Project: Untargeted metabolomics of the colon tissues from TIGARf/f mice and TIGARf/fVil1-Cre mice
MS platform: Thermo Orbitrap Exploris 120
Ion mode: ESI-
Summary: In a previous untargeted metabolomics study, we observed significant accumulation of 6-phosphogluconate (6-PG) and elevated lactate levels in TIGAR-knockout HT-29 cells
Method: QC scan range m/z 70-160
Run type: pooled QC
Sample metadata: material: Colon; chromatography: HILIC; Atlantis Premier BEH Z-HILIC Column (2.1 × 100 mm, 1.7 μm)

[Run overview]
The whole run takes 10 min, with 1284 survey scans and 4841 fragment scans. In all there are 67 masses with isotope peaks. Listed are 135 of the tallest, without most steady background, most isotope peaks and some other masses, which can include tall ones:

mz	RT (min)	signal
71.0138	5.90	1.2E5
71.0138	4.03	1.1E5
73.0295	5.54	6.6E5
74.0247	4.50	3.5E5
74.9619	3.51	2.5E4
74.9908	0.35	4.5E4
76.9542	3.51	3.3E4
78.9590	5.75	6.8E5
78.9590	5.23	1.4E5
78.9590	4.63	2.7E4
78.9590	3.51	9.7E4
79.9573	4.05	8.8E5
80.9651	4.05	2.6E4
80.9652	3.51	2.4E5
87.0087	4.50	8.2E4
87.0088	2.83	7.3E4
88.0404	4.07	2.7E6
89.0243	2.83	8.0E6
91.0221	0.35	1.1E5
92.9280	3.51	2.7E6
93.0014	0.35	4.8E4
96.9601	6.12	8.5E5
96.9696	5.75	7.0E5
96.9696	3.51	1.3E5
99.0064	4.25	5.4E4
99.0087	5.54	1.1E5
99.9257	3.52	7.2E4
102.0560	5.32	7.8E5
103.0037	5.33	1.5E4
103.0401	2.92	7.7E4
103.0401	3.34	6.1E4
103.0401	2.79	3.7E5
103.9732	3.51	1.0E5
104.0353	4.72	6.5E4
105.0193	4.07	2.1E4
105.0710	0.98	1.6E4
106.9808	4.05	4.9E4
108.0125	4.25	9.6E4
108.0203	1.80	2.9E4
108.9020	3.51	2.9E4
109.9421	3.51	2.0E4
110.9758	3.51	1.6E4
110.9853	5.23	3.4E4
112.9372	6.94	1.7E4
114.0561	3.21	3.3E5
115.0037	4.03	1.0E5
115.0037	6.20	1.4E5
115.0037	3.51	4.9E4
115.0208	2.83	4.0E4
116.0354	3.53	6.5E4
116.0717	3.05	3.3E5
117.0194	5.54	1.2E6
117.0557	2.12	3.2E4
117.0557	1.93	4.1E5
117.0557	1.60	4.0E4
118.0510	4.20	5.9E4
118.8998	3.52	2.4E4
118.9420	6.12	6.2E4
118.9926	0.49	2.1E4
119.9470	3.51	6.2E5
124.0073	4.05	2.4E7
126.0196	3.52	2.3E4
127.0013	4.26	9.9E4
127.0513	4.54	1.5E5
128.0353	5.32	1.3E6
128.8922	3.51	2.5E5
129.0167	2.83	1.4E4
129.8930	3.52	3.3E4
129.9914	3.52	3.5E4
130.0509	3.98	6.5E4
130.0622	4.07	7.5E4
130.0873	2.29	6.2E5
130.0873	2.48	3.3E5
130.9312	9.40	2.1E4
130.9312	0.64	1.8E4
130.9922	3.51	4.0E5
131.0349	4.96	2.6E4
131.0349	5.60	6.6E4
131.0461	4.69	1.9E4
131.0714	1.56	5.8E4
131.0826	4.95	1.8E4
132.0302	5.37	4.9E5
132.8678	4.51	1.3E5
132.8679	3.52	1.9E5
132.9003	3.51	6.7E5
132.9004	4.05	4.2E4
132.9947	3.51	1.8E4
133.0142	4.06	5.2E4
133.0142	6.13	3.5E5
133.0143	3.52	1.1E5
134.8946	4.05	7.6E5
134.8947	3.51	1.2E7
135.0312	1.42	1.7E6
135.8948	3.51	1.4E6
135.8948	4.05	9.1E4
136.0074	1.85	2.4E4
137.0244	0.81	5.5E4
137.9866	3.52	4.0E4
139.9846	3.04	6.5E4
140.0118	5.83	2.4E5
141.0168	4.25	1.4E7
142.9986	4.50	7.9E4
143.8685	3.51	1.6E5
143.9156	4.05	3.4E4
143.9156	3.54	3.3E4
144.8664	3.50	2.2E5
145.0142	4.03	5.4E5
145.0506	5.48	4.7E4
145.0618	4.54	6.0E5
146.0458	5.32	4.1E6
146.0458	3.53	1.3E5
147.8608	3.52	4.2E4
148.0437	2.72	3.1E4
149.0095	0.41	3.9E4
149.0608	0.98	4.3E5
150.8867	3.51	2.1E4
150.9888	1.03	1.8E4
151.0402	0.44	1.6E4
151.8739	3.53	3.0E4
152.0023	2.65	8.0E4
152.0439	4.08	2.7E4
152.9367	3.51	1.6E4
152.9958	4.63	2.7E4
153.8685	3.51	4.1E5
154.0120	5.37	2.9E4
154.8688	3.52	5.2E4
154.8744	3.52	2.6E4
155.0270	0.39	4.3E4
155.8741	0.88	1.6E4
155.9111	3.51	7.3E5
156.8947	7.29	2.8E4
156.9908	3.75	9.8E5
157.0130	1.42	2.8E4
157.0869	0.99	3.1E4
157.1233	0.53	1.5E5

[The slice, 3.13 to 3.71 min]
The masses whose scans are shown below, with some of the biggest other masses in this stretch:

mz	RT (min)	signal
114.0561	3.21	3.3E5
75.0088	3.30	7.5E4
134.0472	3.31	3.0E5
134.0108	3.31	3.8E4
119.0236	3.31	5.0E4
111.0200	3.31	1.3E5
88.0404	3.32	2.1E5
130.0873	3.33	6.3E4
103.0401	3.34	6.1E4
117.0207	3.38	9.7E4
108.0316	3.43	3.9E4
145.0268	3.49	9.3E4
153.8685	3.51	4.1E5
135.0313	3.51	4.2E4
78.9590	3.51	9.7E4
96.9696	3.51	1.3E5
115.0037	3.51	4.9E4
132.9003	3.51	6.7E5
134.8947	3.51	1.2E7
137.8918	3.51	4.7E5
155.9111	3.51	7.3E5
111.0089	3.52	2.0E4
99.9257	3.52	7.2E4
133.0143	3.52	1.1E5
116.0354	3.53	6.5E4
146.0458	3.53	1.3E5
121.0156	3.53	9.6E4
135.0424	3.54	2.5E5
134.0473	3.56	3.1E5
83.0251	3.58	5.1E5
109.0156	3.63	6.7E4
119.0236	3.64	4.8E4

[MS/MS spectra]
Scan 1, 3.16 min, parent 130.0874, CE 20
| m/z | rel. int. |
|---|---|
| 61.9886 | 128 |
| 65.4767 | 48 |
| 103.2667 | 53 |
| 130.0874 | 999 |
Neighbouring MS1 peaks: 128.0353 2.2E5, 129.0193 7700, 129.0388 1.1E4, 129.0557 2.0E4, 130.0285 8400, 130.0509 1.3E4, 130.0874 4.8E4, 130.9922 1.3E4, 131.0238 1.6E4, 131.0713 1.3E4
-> Tentative composition C6H12NO2-. This scan alone may not settle the call.

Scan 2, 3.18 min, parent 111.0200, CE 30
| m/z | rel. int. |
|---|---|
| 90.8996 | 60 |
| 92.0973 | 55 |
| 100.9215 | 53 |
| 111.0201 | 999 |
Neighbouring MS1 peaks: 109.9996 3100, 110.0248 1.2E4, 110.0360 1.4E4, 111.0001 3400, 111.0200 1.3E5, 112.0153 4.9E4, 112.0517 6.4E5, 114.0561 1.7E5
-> Tentative composition C4H3N2O2-.

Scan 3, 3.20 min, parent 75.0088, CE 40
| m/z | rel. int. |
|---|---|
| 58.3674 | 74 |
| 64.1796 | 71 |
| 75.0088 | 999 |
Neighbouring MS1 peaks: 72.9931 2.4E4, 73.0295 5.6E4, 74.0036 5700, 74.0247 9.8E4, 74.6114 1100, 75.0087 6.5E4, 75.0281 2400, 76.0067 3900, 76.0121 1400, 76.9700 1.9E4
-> Tentative composition C2H3O3-. May be an in-source fragment.

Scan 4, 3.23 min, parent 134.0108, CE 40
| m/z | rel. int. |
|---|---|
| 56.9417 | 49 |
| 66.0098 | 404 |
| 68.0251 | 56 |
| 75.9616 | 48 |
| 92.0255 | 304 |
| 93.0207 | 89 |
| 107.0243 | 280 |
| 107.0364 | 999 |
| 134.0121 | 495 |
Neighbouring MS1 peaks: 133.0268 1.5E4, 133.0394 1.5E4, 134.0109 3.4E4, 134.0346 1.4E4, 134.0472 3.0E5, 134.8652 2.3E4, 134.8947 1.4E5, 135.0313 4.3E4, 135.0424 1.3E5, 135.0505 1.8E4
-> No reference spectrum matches. No formula scored well. Fragments with one fitting formula: 68.0251 C2H2N3-. The spectrum may be mixed.

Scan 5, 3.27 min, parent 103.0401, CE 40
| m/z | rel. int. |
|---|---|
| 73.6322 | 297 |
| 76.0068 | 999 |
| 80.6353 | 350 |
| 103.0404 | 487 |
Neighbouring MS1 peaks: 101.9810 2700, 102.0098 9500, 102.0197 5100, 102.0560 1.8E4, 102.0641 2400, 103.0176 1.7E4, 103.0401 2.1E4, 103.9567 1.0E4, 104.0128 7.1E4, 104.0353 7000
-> Ion formula C4H7O3-; adduct and structure open. This scan alone may not settle the call. Some main peaks are unassigned, so the spectrum may be mixed.

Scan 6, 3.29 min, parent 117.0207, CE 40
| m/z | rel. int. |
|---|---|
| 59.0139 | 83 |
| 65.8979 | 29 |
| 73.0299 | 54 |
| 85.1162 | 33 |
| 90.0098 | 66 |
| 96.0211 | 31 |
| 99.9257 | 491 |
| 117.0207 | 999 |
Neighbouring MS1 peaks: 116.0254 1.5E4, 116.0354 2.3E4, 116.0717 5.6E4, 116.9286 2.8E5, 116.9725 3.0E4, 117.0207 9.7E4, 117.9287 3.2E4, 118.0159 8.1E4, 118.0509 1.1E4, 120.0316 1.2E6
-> Reads as inorganic or metal-containing ion. This scan alone may not settle the call. The spectrum may be mixed.

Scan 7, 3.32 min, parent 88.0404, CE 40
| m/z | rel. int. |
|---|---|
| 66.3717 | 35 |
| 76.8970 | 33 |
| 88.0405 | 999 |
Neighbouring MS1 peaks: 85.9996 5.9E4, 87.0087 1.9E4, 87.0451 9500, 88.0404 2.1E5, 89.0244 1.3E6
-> Tentative composition C3H6NO2-. May be an in-source fragment.

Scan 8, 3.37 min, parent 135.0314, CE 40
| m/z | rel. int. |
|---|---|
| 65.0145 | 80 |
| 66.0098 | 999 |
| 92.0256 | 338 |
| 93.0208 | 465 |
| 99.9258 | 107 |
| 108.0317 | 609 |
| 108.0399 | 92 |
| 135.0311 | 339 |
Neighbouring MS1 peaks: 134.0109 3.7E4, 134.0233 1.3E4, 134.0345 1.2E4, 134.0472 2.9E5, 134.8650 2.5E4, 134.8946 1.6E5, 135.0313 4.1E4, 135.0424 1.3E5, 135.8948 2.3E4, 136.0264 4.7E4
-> Ion formula C5H3N4O-; adduct and structure open.
Annotated peaks:
65.0145 = C3HN2-
92.0256 = C4H2N3-
135.0311 = C5H3N4O- precursor

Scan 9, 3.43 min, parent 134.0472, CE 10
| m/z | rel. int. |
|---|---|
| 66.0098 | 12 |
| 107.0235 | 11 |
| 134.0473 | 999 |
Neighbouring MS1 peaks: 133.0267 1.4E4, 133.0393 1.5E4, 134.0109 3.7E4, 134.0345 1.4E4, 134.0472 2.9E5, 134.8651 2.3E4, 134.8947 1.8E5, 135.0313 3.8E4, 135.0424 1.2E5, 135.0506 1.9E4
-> Ion formula C5H4N5-; adduct and structure open.

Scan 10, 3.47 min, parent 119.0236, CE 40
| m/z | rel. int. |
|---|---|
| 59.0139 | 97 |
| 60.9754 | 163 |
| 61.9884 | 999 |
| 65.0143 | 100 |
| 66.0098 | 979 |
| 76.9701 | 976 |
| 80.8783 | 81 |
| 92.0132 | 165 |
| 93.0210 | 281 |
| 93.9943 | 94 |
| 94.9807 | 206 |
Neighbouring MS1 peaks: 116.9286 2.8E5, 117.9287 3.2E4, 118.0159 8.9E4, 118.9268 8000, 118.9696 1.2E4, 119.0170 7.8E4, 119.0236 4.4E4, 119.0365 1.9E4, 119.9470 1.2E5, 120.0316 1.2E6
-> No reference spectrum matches. No formula scored well. Fragments with one fitting formula: 59.0139 C2H3O2-. The spectrum may be mixed.

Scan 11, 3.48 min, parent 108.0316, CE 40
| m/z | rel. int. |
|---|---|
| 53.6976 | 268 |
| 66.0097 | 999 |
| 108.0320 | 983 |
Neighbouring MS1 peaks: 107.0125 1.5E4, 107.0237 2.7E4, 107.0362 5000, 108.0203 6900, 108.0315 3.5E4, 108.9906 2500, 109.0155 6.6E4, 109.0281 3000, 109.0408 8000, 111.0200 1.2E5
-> Ion formula C3H2N5-; adduct and structure open. May be an in-source fragment.

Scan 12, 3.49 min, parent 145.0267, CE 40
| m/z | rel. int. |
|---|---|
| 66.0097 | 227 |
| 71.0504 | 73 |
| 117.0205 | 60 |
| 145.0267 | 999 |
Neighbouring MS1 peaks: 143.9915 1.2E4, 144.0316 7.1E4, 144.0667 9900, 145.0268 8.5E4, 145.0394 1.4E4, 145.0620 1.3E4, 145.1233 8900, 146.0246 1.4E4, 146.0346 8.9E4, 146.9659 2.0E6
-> Ion C5HN6-, likely [M-H]- of C5H2N6; structure open.

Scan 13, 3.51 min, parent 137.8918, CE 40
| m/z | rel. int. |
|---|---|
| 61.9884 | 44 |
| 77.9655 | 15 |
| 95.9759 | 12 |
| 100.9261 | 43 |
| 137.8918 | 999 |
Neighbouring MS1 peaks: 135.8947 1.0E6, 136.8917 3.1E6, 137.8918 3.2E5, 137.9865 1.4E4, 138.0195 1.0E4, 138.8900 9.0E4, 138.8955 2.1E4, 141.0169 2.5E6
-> Reads as inorganic or metal-containing ion.

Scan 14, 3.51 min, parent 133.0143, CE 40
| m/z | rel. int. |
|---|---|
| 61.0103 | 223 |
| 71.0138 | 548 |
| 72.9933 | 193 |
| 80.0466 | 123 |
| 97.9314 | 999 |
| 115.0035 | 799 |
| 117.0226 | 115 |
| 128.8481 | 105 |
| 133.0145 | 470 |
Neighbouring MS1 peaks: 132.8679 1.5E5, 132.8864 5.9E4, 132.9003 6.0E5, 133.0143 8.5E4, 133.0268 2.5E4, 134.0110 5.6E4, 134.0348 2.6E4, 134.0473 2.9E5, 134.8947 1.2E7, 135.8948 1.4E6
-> Ion formula C4H5O5-; adduct and structure open. The spectrum may be mixed.

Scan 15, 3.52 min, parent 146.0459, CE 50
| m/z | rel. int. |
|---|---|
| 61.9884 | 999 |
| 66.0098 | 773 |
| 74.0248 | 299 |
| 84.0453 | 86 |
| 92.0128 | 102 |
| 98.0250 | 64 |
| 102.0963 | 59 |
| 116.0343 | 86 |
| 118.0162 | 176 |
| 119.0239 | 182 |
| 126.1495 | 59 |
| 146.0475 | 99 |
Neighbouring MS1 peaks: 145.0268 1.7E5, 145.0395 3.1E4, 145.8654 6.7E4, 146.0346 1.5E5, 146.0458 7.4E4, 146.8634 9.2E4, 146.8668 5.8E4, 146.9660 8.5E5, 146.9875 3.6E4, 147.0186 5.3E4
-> Ion formula C5H8NO4-; adduct and structure open.
Annotated peaks:
74.0248 = C2H4NO2-
84.0453 = C4H6NO-
98.0250 = C4H4NO2-
146.0475 = C5H8NO4- precursor

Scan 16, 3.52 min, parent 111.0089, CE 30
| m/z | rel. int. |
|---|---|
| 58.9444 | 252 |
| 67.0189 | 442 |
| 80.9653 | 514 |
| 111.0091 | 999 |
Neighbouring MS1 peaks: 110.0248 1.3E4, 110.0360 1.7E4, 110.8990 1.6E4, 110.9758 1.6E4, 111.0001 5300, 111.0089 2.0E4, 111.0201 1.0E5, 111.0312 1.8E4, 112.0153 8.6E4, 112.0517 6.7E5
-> Ion C5H3O3-, likely [M-H]- of C5H4O3; structure open. The spectrum may be mixed.

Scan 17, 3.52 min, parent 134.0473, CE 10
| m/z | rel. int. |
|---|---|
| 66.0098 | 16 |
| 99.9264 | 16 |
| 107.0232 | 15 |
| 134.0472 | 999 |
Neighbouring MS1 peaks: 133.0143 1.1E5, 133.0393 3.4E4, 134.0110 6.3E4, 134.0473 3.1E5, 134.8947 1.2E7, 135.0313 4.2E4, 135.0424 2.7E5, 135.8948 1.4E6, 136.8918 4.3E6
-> Ion formula C5H4N5-; adduct and structure open.

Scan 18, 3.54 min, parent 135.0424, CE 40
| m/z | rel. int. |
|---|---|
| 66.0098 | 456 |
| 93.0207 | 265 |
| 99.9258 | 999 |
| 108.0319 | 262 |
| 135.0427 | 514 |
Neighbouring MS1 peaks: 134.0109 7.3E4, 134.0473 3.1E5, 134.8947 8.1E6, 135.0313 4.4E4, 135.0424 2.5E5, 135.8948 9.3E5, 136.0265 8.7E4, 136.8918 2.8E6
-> Ion C4H3N6-, likely [M-H]- of C4H4N6; structure open. The spectrum may be mixed.

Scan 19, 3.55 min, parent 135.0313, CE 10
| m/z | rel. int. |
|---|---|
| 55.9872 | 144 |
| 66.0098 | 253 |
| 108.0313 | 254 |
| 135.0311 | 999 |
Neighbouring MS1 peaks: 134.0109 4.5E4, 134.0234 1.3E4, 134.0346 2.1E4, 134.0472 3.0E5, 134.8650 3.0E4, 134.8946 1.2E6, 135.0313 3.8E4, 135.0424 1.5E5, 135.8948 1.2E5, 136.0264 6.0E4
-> Tentative composition C5H3N4O-. The spectrum may be mixed.

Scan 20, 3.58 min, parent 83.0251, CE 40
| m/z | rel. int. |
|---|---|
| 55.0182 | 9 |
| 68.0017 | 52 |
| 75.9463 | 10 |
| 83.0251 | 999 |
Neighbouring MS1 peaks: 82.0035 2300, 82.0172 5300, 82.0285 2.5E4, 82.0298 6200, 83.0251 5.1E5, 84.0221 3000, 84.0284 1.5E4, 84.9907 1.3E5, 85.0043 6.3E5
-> Ion C3H3N2O-, likely [M-H]- of C3H4N2O; structure open.
Structure candidates for C3H4N2O [M-H]-, most likely first:
0.25 1,3-Dihydroimidazol-2-one, O=c1[nH]cc[nH]1
0.75 not listed
Annotated peaks:
68.0017 = C2N2O-•
83.0251 = C3H3N2O- precursor

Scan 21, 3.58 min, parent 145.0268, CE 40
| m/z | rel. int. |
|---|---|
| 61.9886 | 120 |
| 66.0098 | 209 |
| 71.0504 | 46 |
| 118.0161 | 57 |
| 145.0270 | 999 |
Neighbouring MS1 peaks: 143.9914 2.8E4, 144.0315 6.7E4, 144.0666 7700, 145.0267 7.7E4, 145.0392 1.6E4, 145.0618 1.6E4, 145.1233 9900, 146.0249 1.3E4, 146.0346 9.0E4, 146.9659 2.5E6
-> Ion formula C5HN6-; adduct and structure open.

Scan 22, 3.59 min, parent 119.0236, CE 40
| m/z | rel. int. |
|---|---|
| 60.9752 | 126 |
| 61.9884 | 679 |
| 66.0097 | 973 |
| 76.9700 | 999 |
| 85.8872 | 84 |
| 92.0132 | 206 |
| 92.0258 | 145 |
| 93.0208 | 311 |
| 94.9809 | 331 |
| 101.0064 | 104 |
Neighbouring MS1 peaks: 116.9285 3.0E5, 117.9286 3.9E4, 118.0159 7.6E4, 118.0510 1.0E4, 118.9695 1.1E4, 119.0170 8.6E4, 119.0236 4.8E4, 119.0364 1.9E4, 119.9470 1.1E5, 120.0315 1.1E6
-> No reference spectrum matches. No formula scored well. The spectrum may be mixed.

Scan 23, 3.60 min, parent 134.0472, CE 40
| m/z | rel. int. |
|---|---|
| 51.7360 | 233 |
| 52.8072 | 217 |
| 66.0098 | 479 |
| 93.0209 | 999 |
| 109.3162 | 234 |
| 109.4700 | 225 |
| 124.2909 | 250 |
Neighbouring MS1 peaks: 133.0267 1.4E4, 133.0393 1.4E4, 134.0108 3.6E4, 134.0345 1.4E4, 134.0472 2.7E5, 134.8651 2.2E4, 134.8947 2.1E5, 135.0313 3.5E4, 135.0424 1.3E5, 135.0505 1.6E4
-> Ion formula C5H4N5-; adduct and structure open. This scan alone may not settle the call.

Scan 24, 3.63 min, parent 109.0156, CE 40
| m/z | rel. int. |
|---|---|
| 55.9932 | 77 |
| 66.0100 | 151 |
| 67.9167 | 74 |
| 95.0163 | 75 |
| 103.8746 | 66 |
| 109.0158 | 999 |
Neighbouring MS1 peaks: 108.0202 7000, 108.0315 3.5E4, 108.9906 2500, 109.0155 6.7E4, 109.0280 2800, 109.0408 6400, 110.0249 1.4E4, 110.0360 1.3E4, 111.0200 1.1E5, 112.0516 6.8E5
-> Tentative composition C3HN4O-.

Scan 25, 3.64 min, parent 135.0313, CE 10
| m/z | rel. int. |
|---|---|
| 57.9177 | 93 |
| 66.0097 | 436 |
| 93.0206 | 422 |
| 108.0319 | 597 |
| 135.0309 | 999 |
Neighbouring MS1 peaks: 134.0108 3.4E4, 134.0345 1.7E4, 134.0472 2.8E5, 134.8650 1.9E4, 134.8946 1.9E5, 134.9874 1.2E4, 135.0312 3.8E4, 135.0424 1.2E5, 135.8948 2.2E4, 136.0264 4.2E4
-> Ion formula C5H3N4O-; adduct and structure open. The spectrum may be mixed.

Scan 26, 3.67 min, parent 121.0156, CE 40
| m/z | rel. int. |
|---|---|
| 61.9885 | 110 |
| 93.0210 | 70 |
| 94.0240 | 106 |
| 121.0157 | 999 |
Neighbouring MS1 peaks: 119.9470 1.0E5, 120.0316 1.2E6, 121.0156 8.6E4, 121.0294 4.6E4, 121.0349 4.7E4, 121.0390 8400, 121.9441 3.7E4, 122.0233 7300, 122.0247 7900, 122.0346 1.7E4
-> Tentative composition C4HN4O-. This scan alone may not settle the call. The spectrum may be mixed.

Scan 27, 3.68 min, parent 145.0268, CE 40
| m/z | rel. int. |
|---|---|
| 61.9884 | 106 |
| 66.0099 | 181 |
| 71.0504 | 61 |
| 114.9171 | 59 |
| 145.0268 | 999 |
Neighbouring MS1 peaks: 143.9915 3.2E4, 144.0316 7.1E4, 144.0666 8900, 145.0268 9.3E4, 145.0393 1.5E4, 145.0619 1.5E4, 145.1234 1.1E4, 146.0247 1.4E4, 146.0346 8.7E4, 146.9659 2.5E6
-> Tentative composition C5HN6-. This scan alone may not settle the call.

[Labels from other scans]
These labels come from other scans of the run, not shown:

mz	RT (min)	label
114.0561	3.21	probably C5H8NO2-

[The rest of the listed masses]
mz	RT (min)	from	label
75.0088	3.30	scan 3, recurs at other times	tentatively C2H3O3- (perhaps background, or a peak's tail)
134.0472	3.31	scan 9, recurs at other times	C5H4N5- (perhaps background, or a peak's tail)
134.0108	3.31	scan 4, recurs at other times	unknown (perhaps background, or a peak's tail)
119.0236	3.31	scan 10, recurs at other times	unknown (perhaps background, or a peak's tail)
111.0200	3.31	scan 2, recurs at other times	tentatively C4H3N2O2- (perhaps background, or a peak's tail)
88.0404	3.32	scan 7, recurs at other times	tentatively C3H6NO2- (perhaps background, or a peak's tail)
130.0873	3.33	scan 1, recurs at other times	tentatively C6H12NO2- (perhaps background, or a peak's tail)
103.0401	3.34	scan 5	probably C4H7O3- (the spectrum may be mixed)
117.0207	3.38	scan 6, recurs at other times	probably an inorganic or metal-containing ion (perhaps background, or a peak's tail)
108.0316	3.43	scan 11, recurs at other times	probably C3H2N5- (perhaps background, or a peak's tail)
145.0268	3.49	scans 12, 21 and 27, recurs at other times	probably C5H2N6 [M-H]- (perhaps background, or a peak's tail)
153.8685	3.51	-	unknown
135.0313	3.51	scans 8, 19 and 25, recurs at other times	C5H3N4O- (perhaps background, or a peak's tail)
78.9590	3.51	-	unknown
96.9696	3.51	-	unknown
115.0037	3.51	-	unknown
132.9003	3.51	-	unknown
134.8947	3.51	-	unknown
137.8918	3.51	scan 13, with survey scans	probably an isotope peak of 135.8948
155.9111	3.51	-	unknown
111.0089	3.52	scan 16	probably C5H4O3 [M-H]- (the spectrum may be mixed)
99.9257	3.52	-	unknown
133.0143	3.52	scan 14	probably C4H5O5- (the spectrum may be mixed)
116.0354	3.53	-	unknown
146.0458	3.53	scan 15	C5H8NO4-
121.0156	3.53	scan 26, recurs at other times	tentatively C4HN4O- (the spectrum may be mixed) (perhaps background, or a peak's tail)
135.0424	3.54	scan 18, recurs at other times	probably C4H4N6 [M-H]- (the spectrum may be mixed) (perhaps background, or a peak's tail)
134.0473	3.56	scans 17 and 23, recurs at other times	C5H4N5- (perhaps background, or a peak's tail)
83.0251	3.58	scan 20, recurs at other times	probably C3H4N2O [M-H]- (perhaps background, or a peak's tail)
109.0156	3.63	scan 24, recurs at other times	tentatively C3HN4O- (perhaps background, or a peak's tail)
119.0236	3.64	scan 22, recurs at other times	unknown (perhaps background, or a peak's tail)